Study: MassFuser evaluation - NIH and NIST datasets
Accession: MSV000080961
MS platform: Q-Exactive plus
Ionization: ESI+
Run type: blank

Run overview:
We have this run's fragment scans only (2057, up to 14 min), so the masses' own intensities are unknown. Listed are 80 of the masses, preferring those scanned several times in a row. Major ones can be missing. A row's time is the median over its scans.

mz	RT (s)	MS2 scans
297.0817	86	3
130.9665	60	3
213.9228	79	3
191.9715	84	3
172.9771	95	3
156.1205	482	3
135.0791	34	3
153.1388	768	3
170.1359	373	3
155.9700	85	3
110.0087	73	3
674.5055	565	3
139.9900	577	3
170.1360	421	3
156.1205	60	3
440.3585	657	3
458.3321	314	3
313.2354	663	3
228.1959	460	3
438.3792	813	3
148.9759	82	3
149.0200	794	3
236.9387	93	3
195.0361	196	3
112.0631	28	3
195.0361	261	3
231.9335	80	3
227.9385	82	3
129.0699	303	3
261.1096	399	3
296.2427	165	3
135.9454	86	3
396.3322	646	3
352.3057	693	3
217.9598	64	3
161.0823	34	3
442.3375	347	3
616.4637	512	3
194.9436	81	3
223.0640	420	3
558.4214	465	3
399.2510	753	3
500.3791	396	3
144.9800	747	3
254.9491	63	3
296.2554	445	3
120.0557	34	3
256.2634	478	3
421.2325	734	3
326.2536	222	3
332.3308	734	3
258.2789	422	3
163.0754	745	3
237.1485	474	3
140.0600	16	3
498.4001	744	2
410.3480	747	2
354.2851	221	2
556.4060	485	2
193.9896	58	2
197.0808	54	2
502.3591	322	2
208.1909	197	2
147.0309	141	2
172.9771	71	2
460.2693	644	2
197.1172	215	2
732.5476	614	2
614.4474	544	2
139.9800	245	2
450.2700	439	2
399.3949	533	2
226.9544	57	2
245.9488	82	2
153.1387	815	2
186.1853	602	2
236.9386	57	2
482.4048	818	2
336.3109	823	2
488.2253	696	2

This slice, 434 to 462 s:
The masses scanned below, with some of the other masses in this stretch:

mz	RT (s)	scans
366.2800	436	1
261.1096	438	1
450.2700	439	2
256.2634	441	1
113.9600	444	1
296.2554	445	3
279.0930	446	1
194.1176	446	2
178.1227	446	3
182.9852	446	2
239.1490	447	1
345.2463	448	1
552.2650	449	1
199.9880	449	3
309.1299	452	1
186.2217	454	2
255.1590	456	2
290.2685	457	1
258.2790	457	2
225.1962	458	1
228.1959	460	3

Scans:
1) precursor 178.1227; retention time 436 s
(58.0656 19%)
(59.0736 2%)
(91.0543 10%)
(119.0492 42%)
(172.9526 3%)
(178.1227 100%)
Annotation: The ion is C11H16NO+.
Possible structures for C11H16NO [M]+ (probability):
- (3-formylphenyl)methyl-trimethylazanium, C[N+](C)(C)Cc1cccc(C=O)c1, p=0.34
- (2-formylphenyl)methyl-trimethylazanium, C[N+](C)(C)Cc1ccccc1C=O, p=0.27
- trimethyl(phenacyl)azanium, C[N+](C)(C)CC(=O)c1ccccc1, p=0.16
- (4-formylphenyl)methyl-trimethylazanium, C[N+](C)(C)Cc1ccc(C=O)cc1, p=0.04
- something else, p=0.19
Peaks:
- 178.1227: C11H16NO+ (precursor)
- 119.0492: C8H7O+
- 91.0543: C7H7+
- 58.0656: C3H8N+

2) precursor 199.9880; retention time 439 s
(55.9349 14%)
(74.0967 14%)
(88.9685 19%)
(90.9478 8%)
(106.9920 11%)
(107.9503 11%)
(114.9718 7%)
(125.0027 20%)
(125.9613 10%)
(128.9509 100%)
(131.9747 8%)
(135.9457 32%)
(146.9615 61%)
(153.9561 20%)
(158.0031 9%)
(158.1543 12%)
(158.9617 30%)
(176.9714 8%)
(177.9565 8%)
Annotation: Likely inorganic or metal-containing ion.

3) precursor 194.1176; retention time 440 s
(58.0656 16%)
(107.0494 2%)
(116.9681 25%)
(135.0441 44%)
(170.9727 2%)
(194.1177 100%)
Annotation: [M]+ of C11H16NO2; a weak lead is (4-carboxyphenyl)methyl-trimethylazanium, C[N+](C)(C)Cc1ccc(C(=O)O)cc1 or something close to it.
Possible structures for C11H16NO2 [M]+ (probability):
- (4-carboxyphenyl)methyl-trimethylazanium, C[N+](C)(C)Cc1ccc(C(=O)O)cc1, p=0.33
- (3-carboxyphenyl)methyl-trimethylazanium, C[N+](C)(C)Cc1cccc(C(=O)O)c1, p=0.06
- something else, p=0.61
Peaks:
- 194.1177: C11H16NO2+ (precursor)
- 135.0441: C8H7O2+
- 107.0494: C7H7O+
- 58.0656: C3H8N+

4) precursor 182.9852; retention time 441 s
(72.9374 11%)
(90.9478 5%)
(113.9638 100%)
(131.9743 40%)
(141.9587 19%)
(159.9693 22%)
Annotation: Likely inorganic or metal-containing ion.

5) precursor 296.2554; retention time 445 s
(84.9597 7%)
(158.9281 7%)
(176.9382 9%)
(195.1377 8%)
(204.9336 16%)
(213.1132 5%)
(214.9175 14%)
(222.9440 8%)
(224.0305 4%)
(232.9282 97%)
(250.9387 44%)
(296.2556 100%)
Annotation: Likely inorganic or metal-containing ion.

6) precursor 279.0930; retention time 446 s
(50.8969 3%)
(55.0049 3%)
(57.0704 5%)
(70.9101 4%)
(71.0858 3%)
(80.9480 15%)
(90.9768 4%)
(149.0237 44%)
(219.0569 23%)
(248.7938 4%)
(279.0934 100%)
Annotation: Ion formula probably C18H16OP+.

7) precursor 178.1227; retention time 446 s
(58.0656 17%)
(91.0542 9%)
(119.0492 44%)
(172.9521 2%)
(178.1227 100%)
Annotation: The ion is C11H16NO+.
Possible structures for C11H16NO [M]+ (probability):
- (3-formylphenyl)methyl-trimethylazanium, C[N+](C)(C)Cc1cccc(C=O)c1, p=0.34
- (2-formylphenyl)methyl-trimethylazanium, C[N+](C)(C)Cc1ccccc1C=O, p=0.27
- trimethyl(phenacyl)azanium, C[N+](C)(C)CC(=O)c1ccccc1, p=0.16
- (4-formylphenyl)methyl-trimethylazanium, C[N+](C)(C)Cc1ccc(C=O)cc1, p=0.04
- something else, p=0.19
Peaks:
- 178.1227: C11H16NO+ (precursor)
- 119.0492: C8H7O+
- 91.0542: C7H7+
- 58.0656: C3H8N+

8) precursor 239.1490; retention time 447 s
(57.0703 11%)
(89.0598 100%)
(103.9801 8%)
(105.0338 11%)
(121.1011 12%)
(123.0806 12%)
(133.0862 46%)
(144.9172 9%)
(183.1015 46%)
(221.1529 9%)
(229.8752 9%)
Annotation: Likely pentaethylene glycol, OCCOCCOCCOCCOCCO (C10H22O6, [M+H]+).
Possible structures for C10H22O6 [M+H]+ (probability):
- pentaethylene glycol, OCCOCCOCCOCCOCCO, p=0.71
- something else, p=0.29
Peaks:
- 133.0862: C6H13O3+ (*CCOCCOCCO)
- 123.0806: C8H11O+
- 121.1011: C9H13+
- 105.0338: C7H5O+
- 89.0598: C4H9O2+ (*CCOCCO)
- 57.0703: C4H9+

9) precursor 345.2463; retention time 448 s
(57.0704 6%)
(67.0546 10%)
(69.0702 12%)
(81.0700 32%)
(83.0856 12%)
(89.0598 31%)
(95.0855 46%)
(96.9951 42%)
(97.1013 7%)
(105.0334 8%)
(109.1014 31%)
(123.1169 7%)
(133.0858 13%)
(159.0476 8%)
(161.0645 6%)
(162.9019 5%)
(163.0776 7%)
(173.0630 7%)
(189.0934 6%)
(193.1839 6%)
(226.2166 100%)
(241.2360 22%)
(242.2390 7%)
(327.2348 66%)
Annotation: Precursor loses H2O to 327.2348.

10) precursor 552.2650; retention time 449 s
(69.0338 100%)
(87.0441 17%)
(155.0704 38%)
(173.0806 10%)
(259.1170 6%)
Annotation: Likely CC(O)CC(=O)OC(C)CC(=O)OC(C)CC(=O)OC(C)CC(=O)OC(C)CC(=O)OC(C)CC(=O)O (C24H38O13, [M+NH4]+). Likely class: Carboxylic acids and derivatives.
Possible structures for C24H38O13 [M+NH4]+ (probability):
- CC(O)CC(=O)OC(C)CC(=O)OC(C)CC(=O)OC(C)CC(=O)OC(C)CC(=O)OC(C)CC(=O)O, p=0.79
- something else, p=0.21
Peaks:
- 259.1170: C12H19O6+
- 173.0806: C8H13O4+
- 155.0704: C8H11O3+
- 87.0441: C4H7O2+
- 69.0338: C4H5O+

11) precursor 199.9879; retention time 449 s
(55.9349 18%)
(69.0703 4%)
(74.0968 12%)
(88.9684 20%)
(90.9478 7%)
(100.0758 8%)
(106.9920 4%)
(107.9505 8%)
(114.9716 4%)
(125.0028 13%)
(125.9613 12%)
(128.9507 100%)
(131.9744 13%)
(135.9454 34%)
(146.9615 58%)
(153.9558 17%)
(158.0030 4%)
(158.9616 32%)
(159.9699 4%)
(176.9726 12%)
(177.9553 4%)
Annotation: Likely inorganic or metal-containing ion.

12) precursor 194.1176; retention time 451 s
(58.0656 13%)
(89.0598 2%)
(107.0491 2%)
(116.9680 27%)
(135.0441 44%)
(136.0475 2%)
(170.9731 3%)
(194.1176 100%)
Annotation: [M]+ of C11H16NO2; a weak lead is (4-carboxyphenyl)methyl-trimethylazanium, C[N+](C)(C)Cc1ccc(C(=O)O)cc1 or something close to it.
Possible structures for C11H16NO2 [M]+ (probability):
- (4-carboxyphenyl)methyl-trimethylazanium, C[N+](C)(C)Cc1ccc(C(=O)O)cc1, p=0.33
- (3-carboxyphenyl)methyl-trimethylazanium, C[N+](C)(C)Cc1cccc(C(=O)O)c1, p=0.06
- something else, p=0.61
Peaks:
- 194.1176: C11H16NO2+ (precursor)
- 135.0441: C8H7O2+
- 107.0491: C7H7O+
- 58.0656: C3H8N+

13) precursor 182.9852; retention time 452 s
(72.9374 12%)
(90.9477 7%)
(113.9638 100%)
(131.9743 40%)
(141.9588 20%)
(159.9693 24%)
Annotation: Likely inorganic or metal-containing ion.

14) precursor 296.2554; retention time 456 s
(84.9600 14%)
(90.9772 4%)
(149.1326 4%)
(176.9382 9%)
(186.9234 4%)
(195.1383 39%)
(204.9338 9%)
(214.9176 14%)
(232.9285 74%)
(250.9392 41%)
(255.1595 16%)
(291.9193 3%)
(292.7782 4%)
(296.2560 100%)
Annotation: Likely inorganic or metal-containing ion. This scan alone may not settle the call.

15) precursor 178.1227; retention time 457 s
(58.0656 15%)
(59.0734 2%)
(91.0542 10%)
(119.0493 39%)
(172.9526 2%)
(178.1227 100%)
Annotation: The ion is C11H16NO+.
Possible structures for C11H16NO [M]+ (probability):
- (3-formylphenyl)methyl-trimethylazanium, C[N+](C)(C)Cc1cccc(C=O)c1, p=0.34
- (2-formylphenyl)methyl-trimethylazanium, C[N+](C)(C)Cc1ccccc1C=O, p=0.27
- trimethyl(phenacyl)azanium, C[N+](C)(C)CC(=O)c1ccccc1, p=0.16
- (4-formylphenyl)methyl-trimethylazanium, C[N+](C)(C)Cc1ccc(C=O)cc1, p=0.04
- something else, p=0.19
Peaks:
- 178.1227: C11H16NO+ (precursor)
- 119.0493: C8H7O+
- 91.0542: C7H7+
- 58.0656: C3H8N+

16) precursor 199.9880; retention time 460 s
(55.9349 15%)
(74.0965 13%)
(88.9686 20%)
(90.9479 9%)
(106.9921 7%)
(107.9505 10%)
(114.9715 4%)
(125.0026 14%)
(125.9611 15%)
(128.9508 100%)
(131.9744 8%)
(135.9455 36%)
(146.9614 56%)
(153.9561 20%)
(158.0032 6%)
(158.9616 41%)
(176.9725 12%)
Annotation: Likely inorganic or metal-containing ion.

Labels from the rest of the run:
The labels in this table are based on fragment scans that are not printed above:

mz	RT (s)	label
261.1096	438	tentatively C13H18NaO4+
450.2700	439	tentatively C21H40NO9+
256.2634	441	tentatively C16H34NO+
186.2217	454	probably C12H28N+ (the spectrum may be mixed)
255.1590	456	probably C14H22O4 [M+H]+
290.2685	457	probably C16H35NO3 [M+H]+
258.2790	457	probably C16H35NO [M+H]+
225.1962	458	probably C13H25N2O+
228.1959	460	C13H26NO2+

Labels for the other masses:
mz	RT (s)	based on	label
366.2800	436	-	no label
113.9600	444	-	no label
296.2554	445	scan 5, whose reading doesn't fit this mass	no label
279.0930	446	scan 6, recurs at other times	tentatively C18H16OP+ (perhaps background, or a peak's tail)
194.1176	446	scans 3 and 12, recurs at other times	tentatively (4-carboxyphenyl)methyl-trimethylazanium or an isomer, C11H16NO2 [M]+, usually a lab contaminant (perhaps background, or a peak's tail)
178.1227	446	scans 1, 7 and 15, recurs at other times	C11H16NO+ (perhaps background, or a peak's tail)
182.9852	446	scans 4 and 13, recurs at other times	probably an inorganic or metal-containing ion (perhaps background, or a peak's tail)
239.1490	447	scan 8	likely pentaethylene glycol, C10H22O6 [M+H]+, usually a lab contaminant
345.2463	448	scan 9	no label
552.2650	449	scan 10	likely CC(O)CC(=O)OC(C)CC(=O)OC(C)CC(=O)OC(C)CC(=O)OC(C)CC(=O)OC(C)CC(=O)O, C24H38O13 [M+NH4]+, usually a lab contaminant
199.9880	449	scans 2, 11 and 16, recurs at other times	probably an inorganic or metal-containing ion (perhaps background, or a peak's tail)
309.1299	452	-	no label